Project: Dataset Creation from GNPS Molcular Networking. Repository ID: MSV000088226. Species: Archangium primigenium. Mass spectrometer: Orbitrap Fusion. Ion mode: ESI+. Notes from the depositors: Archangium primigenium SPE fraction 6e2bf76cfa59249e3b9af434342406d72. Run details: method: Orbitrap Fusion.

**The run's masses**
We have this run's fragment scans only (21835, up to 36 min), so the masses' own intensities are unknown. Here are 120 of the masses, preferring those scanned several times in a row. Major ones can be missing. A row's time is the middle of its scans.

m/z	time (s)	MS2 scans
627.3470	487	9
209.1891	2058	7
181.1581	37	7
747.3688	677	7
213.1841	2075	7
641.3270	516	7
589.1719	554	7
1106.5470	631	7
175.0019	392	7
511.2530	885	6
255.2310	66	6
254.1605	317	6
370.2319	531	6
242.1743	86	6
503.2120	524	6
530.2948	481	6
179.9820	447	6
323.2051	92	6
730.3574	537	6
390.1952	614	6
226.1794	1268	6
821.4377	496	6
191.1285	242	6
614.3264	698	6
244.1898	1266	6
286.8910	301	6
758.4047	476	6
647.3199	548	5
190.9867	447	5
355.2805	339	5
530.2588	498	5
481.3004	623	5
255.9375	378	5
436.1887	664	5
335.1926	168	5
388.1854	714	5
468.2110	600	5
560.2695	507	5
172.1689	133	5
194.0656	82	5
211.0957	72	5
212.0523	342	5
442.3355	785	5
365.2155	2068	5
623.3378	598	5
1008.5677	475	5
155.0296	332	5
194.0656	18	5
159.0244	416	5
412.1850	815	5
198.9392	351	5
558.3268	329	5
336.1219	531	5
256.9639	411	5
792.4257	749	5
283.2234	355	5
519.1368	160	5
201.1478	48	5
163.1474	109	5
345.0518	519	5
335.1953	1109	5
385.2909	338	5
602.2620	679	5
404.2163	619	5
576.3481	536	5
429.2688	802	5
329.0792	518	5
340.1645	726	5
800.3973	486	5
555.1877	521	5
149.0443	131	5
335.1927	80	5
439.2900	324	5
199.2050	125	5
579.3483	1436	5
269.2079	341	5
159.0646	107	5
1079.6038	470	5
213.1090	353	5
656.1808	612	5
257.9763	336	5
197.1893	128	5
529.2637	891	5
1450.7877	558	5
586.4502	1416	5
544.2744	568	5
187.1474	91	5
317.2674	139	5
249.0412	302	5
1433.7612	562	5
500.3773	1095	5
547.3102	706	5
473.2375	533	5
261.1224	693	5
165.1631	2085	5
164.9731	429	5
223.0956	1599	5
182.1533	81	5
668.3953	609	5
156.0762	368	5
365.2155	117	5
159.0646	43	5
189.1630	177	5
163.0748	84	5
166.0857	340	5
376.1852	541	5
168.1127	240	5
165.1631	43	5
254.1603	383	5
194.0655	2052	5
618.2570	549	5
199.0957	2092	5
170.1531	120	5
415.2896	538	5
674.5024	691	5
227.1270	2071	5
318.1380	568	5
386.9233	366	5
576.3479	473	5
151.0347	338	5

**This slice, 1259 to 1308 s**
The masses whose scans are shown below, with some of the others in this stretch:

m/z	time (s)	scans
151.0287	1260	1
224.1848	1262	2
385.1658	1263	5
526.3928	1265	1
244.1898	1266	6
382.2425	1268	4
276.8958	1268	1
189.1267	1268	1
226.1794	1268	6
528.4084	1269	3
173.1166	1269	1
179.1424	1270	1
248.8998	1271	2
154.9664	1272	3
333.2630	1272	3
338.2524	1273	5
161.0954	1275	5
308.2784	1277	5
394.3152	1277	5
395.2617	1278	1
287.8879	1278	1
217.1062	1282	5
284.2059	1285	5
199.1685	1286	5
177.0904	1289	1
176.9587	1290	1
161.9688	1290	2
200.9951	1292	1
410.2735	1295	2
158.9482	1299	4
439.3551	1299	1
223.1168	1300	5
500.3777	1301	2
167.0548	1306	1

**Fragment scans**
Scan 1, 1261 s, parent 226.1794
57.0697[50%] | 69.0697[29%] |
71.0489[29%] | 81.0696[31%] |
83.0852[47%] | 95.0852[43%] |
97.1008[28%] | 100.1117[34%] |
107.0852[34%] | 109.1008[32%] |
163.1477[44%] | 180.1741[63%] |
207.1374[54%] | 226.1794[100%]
Assigned product ions: 180.1741 C12H22N+, 83.0852 C6H11+, 57.0697 C4H9+. Composition C13H24NO2+; not identified further. Confidence 1.00.

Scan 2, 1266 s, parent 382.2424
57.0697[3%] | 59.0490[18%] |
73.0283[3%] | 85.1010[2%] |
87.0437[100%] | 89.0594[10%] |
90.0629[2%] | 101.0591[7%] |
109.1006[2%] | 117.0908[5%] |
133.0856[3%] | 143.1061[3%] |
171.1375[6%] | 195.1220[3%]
Formula candidates: C17H36NO8+, score 0.72. The first would be C17H32O8 as [M+NH4]+. If C17H36NO8+: peaks explained: 89.0594 C4H9O2+, 87.0437 C4H7O2+, 59.0490 C3H7O+.

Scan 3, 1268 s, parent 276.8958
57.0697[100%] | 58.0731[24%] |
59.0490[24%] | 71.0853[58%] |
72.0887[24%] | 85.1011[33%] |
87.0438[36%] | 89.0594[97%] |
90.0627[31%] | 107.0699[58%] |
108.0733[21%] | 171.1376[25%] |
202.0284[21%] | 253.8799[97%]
Low-mass fragments fit 71.0853 C5H11+, 59.0490 C3H7O+, 57.0697 C4H9+.

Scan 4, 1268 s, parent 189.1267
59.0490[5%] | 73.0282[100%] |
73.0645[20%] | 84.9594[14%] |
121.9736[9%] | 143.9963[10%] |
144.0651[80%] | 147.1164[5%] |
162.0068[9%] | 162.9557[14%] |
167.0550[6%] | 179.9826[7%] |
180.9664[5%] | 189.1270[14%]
Ion formula probably C13H17O+. This spectrum alone may not be enough to confirm it. Some main peaks are unassigned, so the spectrum may be mixed.

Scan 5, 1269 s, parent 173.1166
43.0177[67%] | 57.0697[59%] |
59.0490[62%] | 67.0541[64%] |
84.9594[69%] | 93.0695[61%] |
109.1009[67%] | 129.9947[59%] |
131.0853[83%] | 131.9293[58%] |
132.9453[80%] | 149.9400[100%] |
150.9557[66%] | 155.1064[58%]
Fragment formulas: 109.1009 C8H13+, 93.0695 C7H9+, 67.0541 C5H7+, 59.0490 C3H7O+, 57.0697 C4H9+, 43.0177 C2H3O+. Ion C9H17O3+, likely [M+H]+ of C9H16O3; structure open.

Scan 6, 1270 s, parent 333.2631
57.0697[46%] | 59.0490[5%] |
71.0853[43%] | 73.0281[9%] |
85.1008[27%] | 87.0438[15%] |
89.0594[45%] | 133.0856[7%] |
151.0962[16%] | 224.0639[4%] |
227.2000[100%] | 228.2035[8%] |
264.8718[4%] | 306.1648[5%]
Fragment formulas: 227.2000 C14H27O2+, 57.0697 C4H9+. Ion C18H37O5+, likely [M+H]+ of C18H36O5; structure open. Confidence 0.99. Class: Fatty Acyls.
Structure candidates for C18H36O5 [M+H]+, most likely first: 2-[2-(2-hydroxyethoxy)ethoxy]ethyl 2-butyloctanoate, CCCCCCC(CCCC)C(=O)OCCOCCOCCO, p=9%; 2-[2-(2-hydroxyethoxy)ethoxy]ethyl dodecanoate, CCCCCCCCCCCC(=O)OCCOCCOCCO, p=5%; something else, p=86%

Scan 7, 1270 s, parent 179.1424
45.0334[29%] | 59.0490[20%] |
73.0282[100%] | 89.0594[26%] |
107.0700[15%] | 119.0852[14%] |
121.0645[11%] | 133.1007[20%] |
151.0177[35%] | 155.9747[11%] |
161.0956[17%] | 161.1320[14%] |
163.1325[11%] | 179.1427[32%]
Assigned ions: 161.1320 C12H17+, 133.1007 C10H13+, 121.0645 C8H9O+, 119.0852 C9H11+, 59.0490 C3H7O+, 45.0334 C2H5O+. Ion C12H19O+, likely [M+H]+ of C12H18O; structure open.

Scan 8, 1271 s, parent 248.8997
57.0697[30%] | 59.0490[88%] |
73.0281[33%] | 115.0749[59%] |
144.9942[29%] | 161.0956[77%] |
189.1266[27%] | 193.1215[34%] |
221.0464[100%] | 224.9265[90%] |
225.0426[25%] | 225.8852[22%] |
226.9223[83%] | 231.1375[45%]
Not annotated.

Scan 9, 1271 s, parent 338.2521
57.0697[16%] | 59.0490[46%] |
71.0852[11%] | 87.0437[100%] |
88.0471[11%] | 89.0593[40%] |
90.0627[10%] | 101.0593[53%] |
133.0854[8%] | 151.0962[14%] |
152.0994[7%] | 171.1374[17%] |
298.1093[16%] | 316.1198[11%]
Ion C16H36NO6+, likely [M+NH4]+ of C16H32O6; structure open. Confidence 0.90.

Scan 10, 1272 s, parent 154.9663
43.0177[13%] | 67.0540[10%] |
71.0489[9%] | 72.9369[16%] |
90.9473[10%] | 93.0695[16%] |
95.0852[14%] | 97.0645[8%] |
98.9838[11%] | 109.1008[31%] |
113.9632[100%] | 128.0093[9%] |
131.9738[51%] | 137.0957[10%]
Reads as iron adduct ion (FeC4H5NO2+). Confidence 0.97.

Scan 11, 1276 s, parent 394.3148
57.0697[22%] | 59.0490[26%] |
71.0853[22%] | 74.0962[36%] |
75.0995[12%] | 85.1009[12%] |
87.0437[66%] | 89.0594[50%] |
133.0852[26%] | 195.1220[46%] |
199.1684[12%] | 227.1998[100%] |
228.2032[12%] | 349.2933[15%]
Assigned product ions: 195.1220 C8H19O5+, 89.0594 C4H9O2+, 87.0437 C4H7O2+. Ion formula probably C20H44NO6+. Confidence 0.84.

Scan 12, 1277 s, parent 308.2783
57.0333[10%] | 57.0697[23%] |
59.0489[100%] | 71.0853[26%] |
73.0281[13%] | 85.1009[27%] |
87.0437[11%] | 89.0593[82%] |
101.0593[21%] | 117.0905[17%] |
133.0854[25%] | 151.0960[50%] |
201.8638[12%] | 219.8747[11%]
Peaks explained: 151.0960 C6H15O4+, 85.1009 C6H13+, 59.0489 C3H7O+. [M+NH4]+ of C16H34O4; a weak lead is 2-[2-(2-decoxyethoxy)ethoxy]ethanol, CCCCCCCCCCOCCOCCOCCO or something close to it. Confidence 0.51. Class: Organooxygen compounds.
Structure candidates for C16H34O4 [M+NH4]+, most likely first: 2-[2-(2-decoxyethoxy)ethoxy]ethanol, CCCCCCCCCCOCCOCCOCCO, p=14%; something else, p=86%

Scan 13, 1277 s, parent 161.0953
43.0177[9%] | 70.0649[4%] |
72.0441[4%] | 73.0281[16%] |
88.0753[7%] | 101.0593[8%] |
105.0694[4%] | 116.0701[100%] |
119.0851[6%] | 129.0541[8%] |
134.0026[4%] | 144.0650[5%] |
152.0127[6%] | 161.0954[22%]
Ion formula probably C11H13O+. May be an in-source fragment. Some main peaks are unassigned, so the spectrum may be mixed.

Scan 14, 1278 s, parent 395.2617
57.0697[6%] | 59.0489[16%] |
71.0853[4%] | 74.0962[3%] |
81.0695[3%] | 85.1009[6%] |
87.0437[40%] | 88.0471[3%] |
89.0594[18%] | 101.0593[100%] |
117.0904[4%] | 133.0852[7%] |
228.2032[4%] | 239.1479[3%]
Formula candidates: C19H39O8+, score 0.28. Low-mass fragments fit 133.0852 C6H13O3+, 101.0593 C5H9O2+, 89.0594 C4H9O2+, 87.0437 C4H7O2+, 59.0489 C3H7O+. Commonly read as 89.0594 (polyethylene glycol unit), though other structures fit.

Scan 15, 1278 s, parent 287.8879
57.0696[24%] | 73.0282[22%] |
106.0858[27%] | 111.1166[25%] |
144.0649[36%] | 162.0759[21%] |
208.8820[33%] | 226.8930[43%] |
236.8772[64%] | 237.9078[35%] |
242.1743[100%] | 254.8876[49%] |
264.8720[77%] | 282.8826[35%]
Low-mass fragments fit 73.0282 C3H5O2+, 57.0696 C4H9+.

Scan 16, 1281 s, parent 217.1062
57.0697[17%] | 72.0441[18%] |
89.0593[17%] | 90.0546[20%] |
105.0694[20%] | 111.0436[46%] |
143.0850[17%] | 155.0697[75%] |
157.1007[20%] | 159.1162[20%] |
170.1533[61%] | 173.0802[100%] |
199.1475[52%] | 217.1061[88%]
Assigned product ions: 173.0802 C8H13O4+, 155.0697 C8H11O3+, 111.0436 C6H7O2+, 105.0694 C8H9+, 89.0593 C4H9O2+, 57.0697 C4H9+. [M+H]+ of C10H16O5; a weak lead is Lactone G (AA-DEG), O=C1CCCCC(=O)OCCOCCO1 or something close to it. Confidence 0.53.
Structure candidates for C10H16O5 [M+H]+, most likely first: Lactone G (AA-DEG), O=C1CCCCC(=O)OCCOCCO1, p=25%; something else, p=75%

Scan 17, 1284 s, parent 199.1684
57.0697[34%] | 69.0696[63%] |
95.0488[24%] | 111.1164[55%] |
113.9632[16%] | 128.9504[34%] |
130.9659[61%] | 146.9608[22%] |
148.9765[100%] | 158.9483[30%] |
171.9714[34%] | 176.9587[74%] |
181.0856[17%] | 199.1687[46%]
Peaks explained: 111.1164 C8H15+, 69.0696 C5H9+. Ion C12H23O2+, likely [M+H]+ of C12H22O2; structure open. Some main peaks are unassigned, so the spectrum may be mixed.

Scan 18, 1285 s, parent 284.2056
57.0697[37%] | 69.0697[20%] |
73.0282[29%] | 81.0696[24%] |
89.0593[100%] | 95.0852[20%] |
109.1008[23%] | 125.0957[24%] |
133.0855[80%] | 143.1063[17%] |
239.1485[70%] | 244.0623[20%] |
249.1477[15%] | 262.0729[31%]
Ion formula probably C12H30NO6+. This spectrum alone may not be enough to confirm it. Confidence 0.75.
Structure candidates for C12H26O6 [M+NH4]+, most likely first: 3,6,9,12,15-Pentaoxaheptadecan-1-ol, CCOCCOCCOCCOCCOCCO, p=39%; something else, p=61%

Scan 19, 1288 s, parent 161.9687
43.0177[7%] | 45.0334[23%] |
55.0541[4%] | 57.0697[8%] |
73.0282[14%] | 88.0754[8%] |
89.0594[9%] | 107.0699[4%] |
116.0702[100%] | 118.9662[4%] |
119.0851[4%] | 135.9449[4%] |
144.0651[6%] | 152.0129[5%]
No annotation.

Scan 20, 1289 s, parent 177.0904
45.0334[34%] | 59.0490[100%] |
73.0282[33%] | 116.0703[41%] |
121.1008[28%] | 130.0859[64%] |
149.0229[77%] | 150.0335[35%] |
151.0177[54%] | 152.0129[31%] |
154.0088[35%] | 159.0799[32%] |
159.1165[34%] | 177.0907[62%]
Assigned product ions: 159.0799 C11H11O+, 121.1008 C9H13+, 73.0282 C3H5O2+, 59.0490 C3H7O+, 45.0334 C2H5O+. Ion C11H13O2+, likely [M+H]+ of C11H12O2; structure open.

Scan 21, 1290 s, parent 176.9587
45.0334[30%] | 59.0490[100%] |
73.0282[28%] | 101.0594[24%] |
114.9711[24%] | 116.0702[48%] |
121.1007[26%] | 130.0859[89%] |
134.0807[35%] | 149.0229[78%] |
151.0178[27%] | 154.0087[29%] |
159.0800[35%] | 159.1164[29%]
Unassigned.

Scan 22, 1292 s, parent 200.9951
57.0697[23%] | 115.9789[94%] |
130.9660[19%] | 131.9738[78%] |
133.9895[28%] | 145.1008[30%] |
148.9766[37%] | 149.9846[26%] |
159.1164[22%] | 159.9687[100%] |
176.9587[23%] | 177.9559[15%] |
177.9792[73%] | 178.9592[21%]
Unassigned.

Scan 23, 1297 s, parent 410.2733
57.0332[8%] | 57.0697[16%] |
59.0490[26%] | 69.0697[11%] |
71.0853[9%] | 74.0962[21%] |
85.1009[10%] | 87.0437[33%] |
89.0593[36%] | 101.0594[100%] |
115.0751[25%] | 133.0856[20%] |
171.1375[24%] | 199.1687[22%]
Formula candidates: C19H40NO8+, score 0.80. If C19H40NO8+: fragment formulas: 101.0594 C5H9O2+, 89.0593 C4H9O2+, 87.0437 C4H7O2+, 59.0490 C3H7O+.

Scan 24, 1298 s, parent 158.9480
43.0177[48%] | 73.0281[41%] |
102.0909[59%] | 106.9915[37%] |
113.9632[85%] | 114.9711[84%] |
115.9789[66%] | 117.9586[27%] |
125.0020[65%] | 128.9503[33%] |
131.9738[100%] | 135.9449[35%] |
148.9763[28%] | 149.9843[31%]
Reads as iron adduct ion (FeC2H3N2O3+). Confidence 0.97.

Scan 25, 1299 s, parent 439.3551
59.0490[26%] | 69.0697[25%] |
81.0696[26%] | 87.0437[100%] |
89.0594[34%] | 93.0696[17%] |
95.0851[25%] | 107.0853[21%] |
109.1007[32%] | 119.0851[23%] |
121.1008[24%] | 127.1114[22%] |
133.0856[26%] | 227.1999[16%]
Low-mass fragments fit 133.0856 C6H13O3+, 109.1007 C8H13+, 89.0594 C4H9O2+, 87.0437 C4H7O2+, 59.0490 C3H7O+. Commonly read as 133.0856 (polyethylene glycol unit), 89.0594 (polyethylene glycol unit), though other structures fit.

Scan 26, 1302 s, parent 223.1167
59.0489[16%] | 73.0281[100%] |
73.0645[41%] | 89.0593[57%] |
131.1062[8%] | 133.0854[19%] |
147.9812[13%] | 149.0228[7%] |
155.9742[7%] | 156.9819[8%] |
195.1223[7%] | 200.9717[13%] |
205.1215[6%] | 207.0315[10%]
Fragment formulas: 89.0593 C4H9O2+, 73.0645 C4H9O+, 73.0281 C3H5O2+. [M+H]+ of C9H18O6; best candidate, uncertain: 2-[2-[2-(2-hydroxyethoxy)ethoxy]ethoxy]ethyl formate, O=COCCOCCOCCOCCO. Confidence 0.50.
Structure candidates for C9H18O6 [M+H]+, most likely first: 2-[2-[2-(2-hydroxyethoxy)ethoxy]ethoxy]ethyl formate, O=COCCOCCOCCOCCO, p=50%; something else, p=50%

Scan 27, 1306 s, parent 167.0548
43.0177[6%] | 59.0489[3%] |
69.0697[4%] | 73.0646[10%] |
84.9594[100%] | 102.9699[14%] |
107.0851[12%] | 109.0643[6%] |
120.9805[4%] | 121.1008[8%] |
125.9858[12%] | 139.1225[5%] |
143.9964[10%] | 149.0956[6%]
Low-mass fragments fit 43.0177 C2H3O+.

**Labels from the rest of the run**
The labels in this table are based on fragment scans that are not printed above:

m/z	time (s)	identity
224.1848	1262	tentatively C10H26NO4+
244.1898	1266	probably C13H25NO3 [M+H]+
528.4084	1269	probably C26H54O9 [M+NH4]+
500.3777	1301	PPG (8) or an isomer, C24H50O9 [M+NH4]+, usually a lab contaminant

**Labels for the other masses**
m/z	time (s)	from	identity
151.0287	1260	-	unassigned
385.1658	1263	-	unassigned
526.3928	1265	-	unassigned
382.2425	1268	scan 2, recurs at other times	unassigned (perhaps background, or a peak's tail)
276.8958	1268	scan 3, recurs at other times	unassigned (perhaps background, or a peak's tail)
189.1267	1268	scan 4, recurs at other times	tentatively C13H17O+ (the spectrum may be mixed) (perhaps background, or a peak's tail)
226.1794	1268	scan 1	C13H24NO2+
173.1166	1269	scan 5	probably C9H16O3 [M+H]+
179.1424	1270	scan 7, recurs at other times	probably C12H18O [M+H]+ (perhaps background, or a peak's tail)
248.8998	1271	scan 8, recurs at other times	unassigned (perhaps background, or a peak's tail)
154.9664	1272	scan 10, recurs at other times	probably an iron adduct ion (perhaps background, or a peak's tail)
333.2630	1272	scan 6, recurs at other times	probably C18H36O5 [M+H]+ (perhaps background, or a peak's tail)
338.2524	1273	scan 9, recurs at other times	probably C16H32O6 [M+NH4]+ (perhaps background, or a peak's tail)
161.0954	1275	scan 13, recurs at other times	tentatively C11H13O+ (the spectrum may be mixed) (perhaps background, or a peak's tail)
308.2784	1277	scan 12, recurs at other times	tentatively 2-[2-(2-decoxyethoxy)ethoxy]ethanol or an isomer, C16H34O4 [M+NH4]+, usually a lab contaminant (perhaps background, or a peak's tail)
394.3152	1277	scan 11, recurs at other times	tentatively C20H44NO6+ (perhaps background, or a peak's tail)
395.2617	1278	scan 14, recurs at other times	unassigned (perhaps background, or a peak's tail)
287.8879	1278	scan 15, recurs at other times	unassigned (perhaps background, or a peak's tail)
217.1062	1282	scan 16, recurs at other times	tentatively Lactone G (AA-DEG) or an isomer, C10H16O5 [M+H]+, usually a lab contaminant (perhaps background, or a peak's tail)
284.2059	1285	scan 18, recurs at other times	tentatively C12H30NO6+ (perhaps background, or a peak's tail)
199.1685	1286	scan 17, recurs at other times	probably C12H22O2 [M+H]+ (the spectrum may be mixed) (perhaps background, or a peak's tail)
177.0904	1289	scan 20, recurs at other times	probably C11H12O2 [M+H]+ (perhaps background, or a peak's tail)
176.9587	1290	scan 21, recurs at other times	unassigned (perhaps background, or a peak's tail)
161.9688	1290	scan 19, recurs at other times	unassigned (perhaps background, or a peak's tail)
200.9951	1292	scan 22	unassigned
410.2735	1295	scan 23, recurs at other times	unassigned (perhaps background, or a peak's tail)
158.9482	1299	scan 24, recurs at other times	probably an iron adduct ion (perhaps background, or a peak's tail)
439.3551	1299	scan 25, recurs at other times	unassigned (perhaps background, or a peak's tail)
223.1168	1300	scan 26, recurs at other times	tentatively 2-[2-[2-(2-hydroxyethoxy)ethoxy]ethoxy]ethyl formate, C9H18O6 [M+H]+, usually a lab contaminant (perhaps background, or a peak's tail)
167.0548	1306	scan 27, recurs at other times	unassigned (perhaps background, or a peak's tail)